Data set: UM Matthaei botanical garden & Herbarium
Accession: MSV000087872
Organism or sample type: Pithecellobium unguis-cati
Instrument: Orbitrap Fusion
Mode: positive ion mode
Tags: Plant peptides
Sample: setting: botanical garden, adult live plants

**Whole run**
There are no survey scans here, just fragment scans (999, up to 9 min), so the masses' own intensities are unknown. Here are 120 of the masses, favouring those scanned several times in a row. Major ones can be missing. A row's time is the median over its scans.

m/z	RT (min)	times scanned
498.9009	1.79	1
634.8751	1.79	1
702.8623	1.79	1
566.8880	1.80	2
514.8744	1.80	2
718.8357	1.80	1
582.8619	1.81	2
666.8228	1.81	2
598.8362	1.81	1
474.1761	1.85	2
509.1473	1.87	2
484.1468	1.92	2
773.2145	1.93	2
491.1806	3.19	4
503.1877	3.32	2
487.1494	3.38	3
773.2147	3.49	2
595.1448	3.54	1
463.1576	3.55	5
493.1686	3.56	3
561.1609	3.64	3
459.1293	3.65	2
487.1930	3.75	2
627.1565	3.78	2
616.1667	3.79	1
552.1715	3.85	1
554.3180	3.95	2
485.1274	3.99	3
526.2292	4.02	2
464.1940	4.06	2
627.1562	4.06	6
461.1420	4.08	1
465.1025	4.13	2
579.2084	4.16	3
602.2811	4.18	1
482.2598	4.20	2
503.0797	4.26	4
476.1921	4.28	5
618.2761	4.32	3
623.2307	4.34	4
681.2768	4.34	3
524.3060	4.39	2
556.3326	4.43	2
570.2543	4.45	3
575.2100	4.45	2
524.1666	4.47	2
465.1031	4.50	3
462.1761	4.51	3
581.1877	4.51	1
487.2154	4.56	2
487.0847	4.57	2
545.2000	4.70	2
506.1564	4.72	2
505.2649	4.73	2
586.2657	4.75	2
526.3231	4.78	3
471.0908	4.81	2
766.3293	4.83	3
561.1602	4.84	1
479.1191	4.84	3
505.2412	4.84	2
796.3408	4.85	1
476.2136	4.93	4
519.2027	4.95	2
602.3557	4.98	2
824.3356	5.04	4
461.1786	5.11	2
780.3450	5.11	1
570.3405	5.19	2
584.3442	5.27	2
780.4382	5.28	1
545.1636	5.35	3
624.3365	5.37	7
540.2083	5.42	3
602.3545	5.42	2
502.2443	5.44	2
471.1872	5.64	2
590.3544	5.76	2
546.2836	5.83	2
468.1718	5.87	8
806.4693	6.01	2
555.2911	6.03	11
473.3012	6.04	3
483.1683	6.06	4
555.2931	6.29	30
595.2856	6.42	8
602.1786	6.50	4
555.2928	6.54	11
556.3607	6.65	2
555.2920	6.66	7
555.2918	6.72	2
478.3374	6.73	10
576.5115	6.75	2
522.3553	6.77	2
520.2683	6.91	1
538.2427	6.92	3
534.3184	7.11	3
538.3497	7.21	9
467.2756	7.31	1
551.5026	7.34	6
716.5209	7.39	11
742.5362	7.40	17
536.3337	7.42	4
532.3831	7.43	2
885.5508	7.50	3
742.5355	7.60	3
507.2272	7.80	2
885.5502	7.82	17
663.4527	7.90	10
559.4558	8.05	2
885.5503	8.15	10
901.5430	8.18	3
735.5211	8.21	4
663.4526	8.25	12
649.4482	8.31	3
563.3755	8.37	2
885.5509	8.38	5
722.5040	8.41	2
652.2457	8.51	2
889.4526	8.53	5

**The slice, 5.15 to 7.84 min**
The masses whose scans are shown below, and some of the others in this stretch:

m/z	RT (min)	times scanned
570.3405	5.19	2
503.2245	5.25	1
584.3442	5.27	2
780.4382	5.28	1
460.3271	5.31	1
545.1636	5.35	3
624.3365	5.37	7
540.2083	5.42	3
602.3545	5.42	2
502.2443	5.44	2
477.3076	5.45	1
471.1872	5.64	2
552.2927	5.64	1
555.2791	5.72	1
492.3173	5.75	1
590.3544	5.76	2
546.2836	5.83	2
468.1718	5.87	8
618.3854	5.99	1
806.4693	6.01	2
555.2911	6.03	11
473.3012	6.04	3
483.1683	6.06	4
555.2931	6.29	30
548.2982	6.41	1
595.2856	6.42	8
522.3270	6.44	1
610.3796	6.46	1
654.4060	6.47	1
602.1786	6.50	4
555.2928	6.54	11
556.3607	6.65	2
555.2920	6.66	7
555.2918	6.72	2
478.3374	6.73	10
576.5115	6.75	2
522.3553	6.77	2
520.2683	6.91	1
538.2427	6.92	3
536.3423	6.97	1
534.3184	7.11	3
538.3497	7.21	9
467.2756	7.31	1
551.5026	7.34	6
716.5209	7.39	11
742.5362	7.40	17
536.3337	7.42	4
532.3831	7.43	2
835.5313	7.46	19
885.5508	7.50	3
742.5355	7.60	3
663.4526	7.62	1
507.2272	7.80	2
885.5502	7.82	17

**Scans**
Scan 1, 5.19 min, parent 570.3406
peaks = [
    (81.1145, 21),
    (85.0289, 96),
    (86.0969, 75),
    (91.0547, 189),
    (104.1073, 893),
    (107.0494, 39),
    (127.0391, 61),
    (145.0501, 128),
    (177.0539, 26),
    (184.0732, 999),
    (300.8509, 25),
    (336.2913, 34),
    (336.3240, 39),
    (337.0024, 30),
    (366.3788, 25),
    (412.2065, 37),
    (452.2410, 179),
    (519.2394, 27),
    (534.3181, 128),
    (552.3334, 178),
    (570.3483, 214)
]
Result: Tentatively the lipid LPC 18:1;O3 (C26H52NO10P, [M+H]+). Estimated probability 0.92.
Fragment ions:
- 570.3483 = C26H53NO10P+ (precursor)
- 552.3334 = C26H51NO9P+
- 534.3181 = C26H49NO8P+
- 452.2410 = C20H39NO8P+
- 184.0732 = C5H15NO4P+
- 145.0501 = C6H9O4+
- 127.0391 = C6H7O3+
- 104.1073 = C5H14NO+
- 91.0547 = C7H7+
- 86.0969 = C5H12N+
- 85.0289 = C4H5O2+

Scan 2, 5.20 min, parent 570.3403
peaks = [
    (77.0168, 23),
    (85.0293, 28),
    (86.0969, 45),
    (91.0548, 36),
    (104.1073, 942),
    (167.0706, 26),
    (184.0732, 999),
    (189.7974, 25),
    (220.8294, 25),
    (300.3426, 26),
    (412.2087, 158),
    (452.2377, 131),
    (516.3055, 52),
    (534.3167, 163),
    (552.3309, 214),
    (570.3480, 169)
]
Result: Tentatively the lipid LPC 18:1;O3 (C26H52NO10P, [M+H]+). Estimated probability 0.94.
Fragment ions:
- 570.3480 = C26H53NO10P+ (precursor)
- 552.3309 = C26H51NO9P+
- 412.2087 = C17H35NO8P+
- 184.0732 = C5H15NO4P+
- 104.1073 = C5H14NO+
- 86.0969 = C5H12N+

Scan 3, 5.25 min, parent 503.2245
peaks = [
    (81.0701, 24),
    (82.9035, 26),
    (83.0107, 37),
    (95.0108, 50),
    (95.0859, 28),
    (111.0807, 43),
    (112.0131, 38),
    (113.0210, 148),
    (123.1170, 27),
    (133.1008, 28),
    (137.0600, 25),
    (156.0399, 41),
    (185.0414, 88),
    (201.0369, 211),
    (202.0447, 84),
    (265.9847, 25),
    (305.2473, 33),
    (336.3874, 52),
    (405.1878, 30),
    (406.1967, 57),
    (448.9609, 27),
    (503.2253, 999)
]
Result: Best ion formula, uncertain: C25H36NaO9+. Estimated probability 0.70.
Fragment ions:
- 503.2253 = C25H36NaO9+ (precursor)
- 406.1967 = C20H31NaO7+•
- 405.1878 = C20H30NaO7+
- 201.0369 = C6H10NaO6+
- 137.0600 = C8H9O2+
- 133.1008 = C10H13+
- 123.1170 = C9H15+
- 113.0210 = C3H6NaO3+
- 111.0807 = C7H11O+
- 95.0859 = C7H11+
- 95.0108 = C3H4NaO2+
- 83.0107 = C2H4NaO2+
- 81.0701 = C6H9+

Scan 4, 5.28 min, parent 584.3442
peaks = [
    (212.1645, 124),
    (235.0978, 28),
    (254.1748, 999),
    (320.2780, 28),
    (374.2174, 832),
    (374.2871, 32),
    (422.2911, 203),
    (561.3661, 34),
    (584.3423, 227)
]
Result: Neutral losses: C6H10O5 to 422.2911. Tentative formulas, best first: C30H50NO10+, score 0.47.

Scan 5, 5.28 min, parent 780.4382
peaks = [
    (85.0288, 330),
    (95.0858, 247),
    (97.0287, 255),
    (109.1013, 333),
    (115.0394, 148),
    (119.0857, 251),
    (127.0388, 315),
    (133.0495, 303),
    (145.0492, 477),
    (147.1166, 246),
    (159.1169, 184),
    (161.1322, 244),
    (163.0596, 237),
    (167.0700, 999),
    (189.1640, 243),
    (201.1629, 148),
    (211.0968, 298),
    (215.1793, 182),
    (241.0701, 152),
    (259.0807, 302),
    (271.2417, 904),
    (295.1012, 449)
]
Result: Best ion formula, uncertain: C37H66NO16+. Estimated probability 0.59.
Fragment ions:
- 295.1012 = C21H13NO+•
- 271.2417 = C20H31+
- 259.0807 = C11H15O7+
- 215.1793 = C16H23+
- 211.0968 = C11H15O4+
- 189.1640 = C14H21+
- 167.0700 = C9H11O3+
- 163.0596 = C6H11O5+
- 161.1322 = C12H17+
- 159.1169 = C12H15+
- 147.1166 = C11H15+
- 145.0492 = C6H9O4+
- 133.0495 = C5H9O4+
- 127.0388 = C6H7O3+
- 119.0857 = C9H11+
- 115.0394 = C5H7O3+
- 109.1013 = C8H13+
- 97.0287 = C5H5O2+
- 95.0858 = C7H11+
- 85.0288 = C4H5O2+

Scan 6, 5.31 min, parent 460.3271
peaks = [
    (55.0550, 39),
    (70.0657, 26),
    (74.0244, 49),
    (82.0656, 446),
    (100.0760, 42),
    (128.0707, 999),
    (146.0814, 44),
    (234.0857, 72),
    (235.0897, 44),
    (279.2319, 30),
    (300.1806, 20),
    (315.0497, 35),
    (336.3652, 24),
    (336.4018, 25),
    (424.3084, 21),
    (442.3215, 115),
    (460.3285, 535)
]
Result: Tentative formulas, best first: C24H46NO7+, score 0.68. Under C24H46NO7+: peaks explained: 146.0814 C6H12NO3+, 128.0707 C6H10NO2+, 100.0760 C5H10NO+, 82.0656 C5H8N+, 74.0244 C2H4NO2+.

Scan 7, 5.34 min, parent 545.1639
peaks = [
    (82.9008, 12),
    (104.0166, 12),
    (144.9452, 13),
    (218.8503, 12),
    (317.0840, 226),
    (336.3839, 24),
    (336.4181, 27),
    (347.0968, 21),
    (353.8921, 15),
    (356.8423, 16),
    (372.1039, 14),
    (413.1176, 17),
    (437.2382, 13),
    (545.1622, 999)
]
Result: C25H30NaO12+; most likely C25H30O12 as [M+Na]+. No structure assigned. A better scan would help confirm this. Estimated probability 0.91.
Fragment ions:
- 545.1622 = C25H30NaO12+ (precursor)
- 317.0840 = C11H18NaO9+

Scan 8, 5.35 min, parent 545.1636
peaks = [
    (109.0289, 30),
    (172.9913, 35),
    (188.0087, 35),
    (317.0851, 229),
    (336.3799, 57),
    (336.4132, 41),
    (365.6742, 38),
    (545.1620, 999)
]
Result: Best ion formula, uncertain: C25H30NaO12+. Estimated probability 0.51.
Fragment ions:
- 545.1620 = C25H30NaO12+ (precursor)
- 317.0851 = C11H18NaO9+
- 188.0087 = C8H5NaO4+•
- 109.0289 = C6H5O2+

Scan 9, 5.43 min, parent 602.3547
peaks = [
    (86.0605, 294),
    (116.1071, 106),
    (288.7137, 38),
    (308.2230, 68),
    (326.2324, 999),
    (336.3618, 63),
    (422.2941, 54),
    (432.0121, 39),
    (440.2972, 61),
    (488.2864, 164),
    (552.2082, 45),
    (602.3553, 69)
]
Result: Tentative formulas, best first: C30H52NO11+, score 0.54; C27H56NO11S+, score 0.21. Under C30H52NO11+: assigned product ions: 488.2864 C24H42NO9+, 336.3618 C23H46N+, 326.2324 C18H32NO4+, 308.2230 C18H30NO3+.

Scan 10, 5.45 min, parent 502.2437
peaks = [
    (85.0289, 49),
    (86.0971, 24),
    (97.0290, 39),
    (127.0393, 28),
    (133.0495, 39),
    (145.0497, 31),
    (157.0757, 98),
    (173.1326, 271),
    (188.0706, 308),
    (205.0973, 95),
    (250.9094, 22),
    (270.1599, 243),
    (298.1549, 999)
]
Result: Ion formula C27H36NO8+; adduct and structure open. A better scan would help confirm this.

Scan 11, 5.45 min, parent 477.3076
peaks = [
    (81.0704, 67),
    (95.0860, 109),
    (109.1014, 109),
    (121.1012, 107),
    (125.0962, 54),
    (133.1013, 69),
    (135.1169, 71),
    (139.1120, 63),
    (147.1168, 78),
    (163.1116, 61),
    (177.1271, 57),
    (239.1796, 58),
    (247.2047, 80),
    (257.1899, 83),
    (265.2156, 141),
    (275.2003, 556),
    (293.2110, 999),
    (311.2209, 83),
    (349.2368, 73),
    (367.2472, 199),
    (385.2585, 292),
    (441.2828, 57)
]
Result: Fragments with one fitting formula: 147.1168 C11H15+, 135.1169 C10H15+, 133.1013 C10H13+, 121.1012 C9H13+, 109.1014 C8H13+, 95.0860 C7H11+, 81.0704 C6H9+. Tentative formulas, best first: C25H41N4O5+, score 0.11.

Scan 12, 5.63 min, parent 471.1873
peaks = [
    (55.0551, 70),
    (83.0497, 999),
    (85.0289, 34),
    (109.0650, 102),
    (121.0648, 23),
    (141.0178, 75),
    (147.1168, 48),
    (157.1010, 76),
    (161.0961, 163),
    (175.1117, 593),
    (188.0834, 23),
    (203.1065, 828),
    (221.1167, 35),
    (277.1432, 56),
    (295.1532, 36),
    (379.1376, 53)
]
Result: Fragments with one fitting formula: 157.1010 C12H13+, 109.0650 C7H9O+, 83.0497 C5H7O+, 55.0551 C4H7+. Tentative formulas, best first: C23H27N4O7+, score 0.14.

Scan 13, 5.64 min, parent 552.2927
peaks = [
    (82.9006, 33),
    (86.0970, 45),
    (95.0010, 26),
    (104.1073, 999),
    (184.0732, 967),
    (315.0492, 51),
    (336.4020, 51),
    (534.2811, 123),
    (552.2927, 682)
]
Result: Fragments with one fitting formula: 104.1073 C5H14NO+. Often a marker: 104.1073 (choline); isomers are possible. Tentative formulas, best first: C23H48NNaO10P+, score 0.15.

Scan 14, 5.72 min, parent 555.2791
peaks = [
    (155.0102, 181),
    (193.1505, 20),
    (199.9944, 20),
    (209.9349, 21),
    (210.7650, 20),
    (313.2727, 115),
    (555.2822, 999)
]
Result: Best ion formula, uncertain: C26H44NaO11+. A better scan would help confirm this. Estimated probability 0.72.

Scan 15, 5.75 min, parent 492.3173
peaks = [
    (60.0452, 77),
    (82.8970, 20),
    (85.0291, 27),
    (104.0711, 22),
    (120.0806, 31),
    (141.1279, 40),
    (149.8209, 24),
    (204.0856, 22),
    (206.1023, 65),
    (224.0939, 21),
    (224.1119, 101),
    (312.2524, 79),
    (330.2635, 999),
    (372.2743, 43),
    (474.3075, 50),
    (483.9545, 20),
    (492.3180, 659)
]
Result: Best ion formula, uncertain: C24H46NO9+. Estimated probability 0.68.
Fragment ions:
- 492.3180 = C24H46NO9+ (precursor)
- 474.3075 = C24H44NO8+
- 372.2743 = C20H38NO5+
- 330.2635 = C18H36NO4+
- 206.1023 = C8H16NO5+
- 60.0452 = C2H6NO+

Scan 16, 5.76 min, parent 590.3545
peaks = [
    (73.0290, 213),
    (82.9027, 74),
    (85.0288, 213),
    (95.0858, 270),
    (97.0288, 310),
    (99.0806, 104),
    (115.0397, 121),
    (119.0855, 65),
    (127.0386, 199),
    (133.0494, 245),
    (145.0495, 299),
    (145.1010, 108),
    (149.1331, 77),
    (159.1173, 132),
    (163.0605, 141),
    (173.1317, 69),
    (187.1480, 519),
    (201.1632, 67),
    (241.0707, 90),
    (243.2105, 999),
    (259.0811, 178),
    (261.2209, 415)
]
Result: C29H52NO11+; most likely C29H48O11 as [M+NH4]+. No structure assigned. Estimated probability 0.97.
Fragment ions:
- 261.2209 = C18H29O+
- 259.0811 = C11H15O7+
- 243.2105 = C18H27+
- 241.0707 = C11H13O6+
- 187.1480 = C14H19+
- 163.0605 = C6H11O5+
- 159.1173 = C12H15+
- 149.1331 = C11H17+
- 145.1010 = C11H13+
- 145.0495 = C6H9O4+
- 133.0494 = C5H9O4+
- 127.0386 = C6H7O3+
- 119.0855 = C9H11+
- 115.0397 = C5H7O3+
- 99.0806 = C6H11O+
- 97.0288 = C5H5O2+
- 95.0858 = C7H11+
- 85.0288 = C4H5O2+
- 73.0290 = C3H5O2+

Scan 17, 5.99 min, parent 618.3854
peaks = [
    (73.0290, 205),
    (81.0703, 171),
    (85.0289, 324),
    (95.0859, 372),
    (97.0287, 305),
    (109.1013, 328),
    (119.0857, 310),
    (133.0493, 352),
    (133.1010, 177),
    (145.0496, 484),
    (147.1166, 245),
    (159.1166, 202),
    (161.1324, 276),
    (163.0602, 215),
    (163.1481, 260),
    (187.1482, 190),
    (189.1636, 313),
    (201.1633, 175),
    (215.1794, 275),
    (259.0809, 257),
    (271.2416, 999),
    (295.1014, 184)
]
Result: C31H56NO11+; most likely C31H52O11 as [M+NH4]+. No structure assigned. Estimated probability 0.96.
Fragment ions:
- 271.2416 = C20H31+
- 259.0809 = C11H15O7+
- 215.1794 = C16H23+
- 201.1633 = C15H21+
- 189.1636 = C14H21+
- 187.1482 = C14H19+
- 163.1481 = C12H19+
- 163.0602 = C6H11O5+
- 161.1324 = C12H17+
- 159.1166 = C12H15+
- 147.1166 = C11H15+
- 145.0496 = C6H9O4+
- 133.1010 = C10H13+
- 133.0493 = C5H9O4+
- 119.0857 = C9H11+
- 109.1013 = C8H13+
- 97.0287 = C5H5O2+
- 95.0859 = C7H11+
- 85.0289 = C4H5O2+
- 81.0703 = C6H9+
- 73.0290 = C3H5O2+

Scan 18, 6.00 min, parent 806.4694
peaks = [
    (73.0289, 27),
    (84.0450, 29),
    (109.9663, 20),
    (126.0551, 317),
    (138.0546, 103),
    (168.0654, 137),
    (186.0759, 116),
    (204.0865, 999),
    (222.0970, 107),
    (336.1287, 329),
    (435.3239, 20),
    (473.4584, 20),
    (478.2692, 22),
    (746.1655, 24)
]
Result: Ion formula C43H68NO13+; adduct and structure open. Estimated probability 0.96.
Fragment ions:
- 336.1287 = C13H22NO9+
- 222.0970 = C8H16NO6+
- 204.0865 = C8H14NO5+
- 186.0759 = C8H12NO4+
- 168.0654 = C8H10NO3+
- 138.0546 = C7H8NO2+
- 126.0551 = C6H8NO2+

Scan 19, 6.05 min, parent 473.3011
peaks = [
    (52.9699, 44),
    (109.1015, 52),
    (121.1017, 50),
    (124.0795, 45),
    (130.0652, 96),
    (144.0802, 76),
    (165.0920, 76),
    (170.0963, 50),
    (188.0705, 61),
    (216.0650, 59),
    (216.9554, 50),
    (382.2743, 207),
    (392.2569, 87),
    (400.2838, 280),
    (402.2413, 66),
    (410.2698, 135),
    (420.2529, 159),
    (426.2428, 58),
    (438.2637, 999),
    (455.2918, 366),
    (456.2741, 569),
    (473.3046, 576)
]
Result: Best ion formula, uncertain: C27H41N2O5+. Estimated probability 0.89.
Fragment ions:
- 473.3046 = C27H41N2O5+ (precursor)
- 456.2741 = C27H38NO5+
- 455.2918 = C27H39N2O4+
- 438.2637 = C27H36NO4+
- 420.2529 = C27H34NO3+
- 410.2698 = C26H36NO3+
- 400.2838 = C25H38NO3+
- 382.2743 = C25H36NO2+
- 216.0650 = C12H10NO3+
- 188.0705 = C11H10NO2+
- 170.0963 = C12H12N+
- 165.0920 = C10H13O2+
- 144.0802 = C10H10N+
- 130.0652 = C9H8N+
- 121.1017 = C9H13+
- 109.1015 = C8H13+

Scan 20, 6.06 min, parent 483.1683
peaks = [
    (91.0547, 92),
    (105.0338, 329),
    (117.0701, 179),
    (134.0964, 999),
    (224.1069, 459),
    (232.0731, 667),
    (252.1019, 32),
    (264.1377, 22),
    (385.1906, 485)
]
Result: C25H28N2O6P+; most likely C25H27N2O6P as [M+H]+. No structure assigned. Estimated probability 0.96.
Fragment ions:
- 385.1906 = C25H25N2O2+
- 232.0731 = C9H15NO4P+
- 224.1069 = C15H14NO+
- 134.0964 = C9H12N+
- 117.0701 = C9H9+
- 105.0338 = C7H5O+
- 91.0547 = C7H7+
Structure candidates for C25H27N2O6P [M+H]+, most likely first:
- O=C(NC(Cc1ccccc1)C(=O)NC(COP(=O)(O)O)Cc1ccccc1)c1ccccc1 (in silico) 0.23
- none of these 0.77

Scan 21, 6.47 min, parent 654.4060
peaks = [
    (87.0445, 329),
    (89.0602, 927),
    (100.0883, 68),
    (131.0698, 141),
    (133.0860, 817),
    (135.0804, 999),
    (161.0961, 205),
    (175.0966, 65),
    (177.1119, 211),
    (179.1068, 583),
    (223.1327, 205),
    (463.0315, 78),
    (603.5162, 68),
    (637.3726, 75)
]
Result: Best ion formula, uncertain: C31H60NO13+. Estimated probability 0.86.
Fragment ions:
- 223.1327 = C13H19O3+
- 179.1068 = C11H15O2+
- 177.1119 = C8H17O4+
- 175.0966 = C8H15O4+
- 161.0961 = C11H13O+
- 135.0804 = C9H11O+
- 133.0860 = C6H13O3+
- 131.0698 = C6H11O3+
- 89.0602 = C4H9O2+
- 87.0445 = C4H7O2+

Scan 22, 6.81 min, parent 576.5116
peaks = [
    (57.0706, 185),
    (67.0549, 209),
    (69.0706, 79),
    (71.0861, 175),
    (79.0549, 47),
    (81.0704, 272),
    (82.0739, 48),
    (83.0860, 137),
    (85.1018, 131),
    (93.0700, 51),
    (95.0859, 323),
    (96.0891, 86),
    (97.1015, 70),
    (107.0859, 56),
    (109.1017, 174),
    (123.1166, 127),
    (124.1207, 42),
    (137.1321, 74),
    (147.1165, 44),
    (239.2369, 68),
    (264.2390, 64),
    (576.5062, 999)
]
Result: Fragments with one fitting formula: 147.1165 C11H15+, 137.1321 C10H17+, 123.1166 C9H15+, 109.1017 C8H13+, 107.0859 C8H11+, 97.1015 C7H13+, 95.0859 C7H11+, 93.0700 C7H9+, 85.1018 C6H13+, 83.0860 C6H11+, 81.0704 C6H9+, 79.0549 C6H7+, 71.0861 C5H11+, 69.0706 C5H9+, 67.0549 C5H7+, 57.0706 C4H9+. Tentative formulas, best first: C40H66NO+, score 0.34.

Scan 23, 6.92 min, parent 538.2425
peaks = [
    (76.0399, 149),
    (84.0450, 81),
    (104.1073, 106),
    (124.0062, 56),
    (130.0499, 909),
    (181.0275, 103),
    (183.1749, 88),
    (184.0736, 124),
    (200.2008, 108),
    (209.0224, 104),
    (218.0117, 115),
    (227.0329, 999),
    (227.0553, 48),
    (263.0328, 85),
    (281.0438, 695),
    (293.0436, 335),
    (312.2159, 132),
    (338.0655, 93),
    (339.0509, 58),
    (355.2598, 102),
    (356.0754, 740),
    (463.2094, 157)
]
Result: Fragments with one fitting formula: 130.0499 C5H8NO3+, 104.1073 C5H14NO+, 84.0450 C4H6NO+, 76.0399 C2H6NO2+.

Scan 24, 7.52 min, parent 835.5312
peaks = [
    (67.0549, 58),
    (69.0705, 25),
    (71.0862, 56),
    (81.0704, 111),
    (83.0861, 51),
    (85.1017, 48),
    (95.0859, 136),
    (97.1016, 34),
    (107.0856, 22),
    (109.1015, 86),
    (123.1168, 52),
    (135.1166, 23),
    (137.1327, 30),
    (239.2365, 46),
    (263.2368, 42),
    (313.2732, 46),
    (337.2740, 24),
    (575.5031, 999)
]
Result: C43H80O13P+; most likely C43H79O13P as [M+H]+. No structure assigned. Estimated probability 0.99.
Fragment ions:
- 575.5031 = C37H67O4+
- 313.2732 = C19H37O3+
- 263.2368 = C18H31O+
- 239.2365 = C16H31O+
- 123.1168 = C9H15+
- 109.1015 = C8H13+
- 95.0859 = C7H11+
- 85.1017 = C6H13+
- 83.0861 = C6H11+
- 81.0704 = C6H9+
- 71.0862 = C5H11+
- 67.0549 = C5H7+

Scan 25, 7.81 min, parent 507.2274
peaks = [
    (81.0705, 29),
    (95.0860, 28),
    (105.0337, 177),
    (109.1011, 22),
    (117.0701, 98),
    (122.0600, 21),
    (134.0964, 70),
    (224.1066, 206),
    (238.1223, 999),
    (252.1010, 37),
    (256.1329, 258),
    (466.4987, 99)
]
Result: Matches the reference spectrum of Asperphenamate. Formula C32H30N2O4, ion [M+H]+, structure c1(CC(NC(=O)c2ccccc2)C(=O)OCC(Cc2ccccc2)NC(=O)c2ccccc2)ccccc1.
Fragment ions:
- 256.1329 = C16H18NO2+
- 238.1223 = C16H16NO+ (piece *CC(Cc1ccccc1)NC(=O)c1ccccc1)
- 224.1066 = C15H14NO+ (piece *C(Cc1ccccc1)NC(=O)c1ccccc1)
- 134.0964 = C9H12N+
- 117.0701 = C9H9+
- 105.0337 = C7H5O+ benzoyl

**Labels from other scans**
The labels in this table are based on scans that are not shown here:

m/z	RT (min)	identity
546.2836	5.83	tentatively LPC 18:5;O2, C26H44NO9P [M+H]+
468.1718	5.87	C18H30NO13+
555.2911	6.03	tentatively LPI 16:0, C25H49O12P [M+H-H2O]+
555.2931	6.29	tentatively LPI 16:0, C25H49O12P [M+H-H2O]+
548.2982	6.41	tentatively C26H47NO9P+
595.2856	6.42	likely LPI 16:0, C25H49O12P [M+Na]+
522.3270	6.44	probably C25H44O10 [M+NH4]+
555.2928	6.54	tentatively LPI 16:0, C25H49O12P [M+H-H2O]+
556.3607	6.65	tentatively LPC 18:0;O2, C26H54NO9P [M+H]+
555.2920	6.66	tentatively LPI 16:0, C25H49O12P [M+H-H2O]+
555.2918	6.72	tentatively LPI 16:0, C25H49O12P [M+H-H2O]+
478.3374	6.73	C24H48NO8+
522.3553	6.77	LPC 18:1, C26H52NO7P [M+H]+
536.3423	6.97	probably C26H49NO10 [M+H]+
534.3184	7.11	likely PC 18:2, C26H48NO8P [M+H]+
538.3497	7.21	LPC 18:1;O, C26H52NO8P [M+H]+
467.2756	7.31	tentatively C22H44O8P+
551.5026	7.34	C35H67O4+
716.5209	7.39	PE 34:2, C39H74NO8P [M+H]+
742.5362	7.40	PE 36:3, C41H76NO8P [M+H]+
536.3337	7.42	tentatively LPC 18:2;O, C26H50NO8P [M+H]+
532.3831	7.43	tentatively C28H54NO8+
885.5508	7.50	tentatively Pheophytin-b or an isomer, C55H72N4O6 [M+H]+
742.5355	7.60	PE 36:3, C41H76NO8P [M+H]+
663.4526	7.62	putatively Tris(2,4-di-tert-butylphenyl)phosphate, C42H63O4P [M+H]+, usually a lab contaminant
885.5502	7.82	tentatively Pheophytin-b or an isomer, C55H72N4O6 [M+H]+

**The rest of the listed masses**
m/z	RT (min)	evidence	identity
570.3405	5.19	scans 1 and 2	tentatively LPC 18:1;O3, C26H52NO10P [M+H]+
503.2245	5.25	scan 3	tentatively C25H36NaO9+
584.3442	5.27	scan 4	unknown
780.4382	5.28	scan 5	tentatively C37H66NO16+
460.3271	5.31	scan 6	unknown
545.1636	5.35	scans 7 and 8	probably C25H30O12 [M+Na]+
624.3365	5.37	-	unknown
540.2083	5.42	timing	probably [M+NH4]+ of the molecule that gives 545.1636 (C25H30O12)
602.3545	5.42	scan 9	unknown
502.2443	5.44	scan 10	probably C27H36NO8+
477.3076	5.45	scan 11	unknown
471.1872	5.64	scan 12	unknown
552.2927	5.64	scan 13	unknown
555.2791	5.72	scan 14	tentatively C26H44NaO11+
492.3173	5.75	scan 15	tentatively C24H46NO9+
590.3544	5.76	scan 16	probably C29H48O11 [M+NH4]+
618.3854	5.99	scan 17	probably C31H52O11 [M+NH4]+
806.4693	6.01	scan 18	C43H68NO13+
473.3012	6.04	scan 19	tentatively C27H41N2O5+
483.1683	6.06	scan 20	probably C25H27N2O6P [M+H]+
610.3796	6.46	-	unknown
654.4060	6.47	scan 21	tentatively C31H60NO13+
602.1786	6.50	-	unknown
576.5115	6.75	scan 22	unknown
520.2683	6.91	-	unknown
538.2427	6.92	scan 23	unknown
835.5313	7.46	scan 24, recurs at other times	probably C43H79O13P [M+H]+ (perhaps background, or a peak's tail)
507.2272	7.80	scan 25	putatively Asperphenamate, C32H30N2O4 [M+H]+

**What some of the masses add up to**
- At 5.35 min, 2 masses probably come from one molecule, C25H30O12: 545.1636 [M+Na]+ and 540.2083 [M+NH4]+.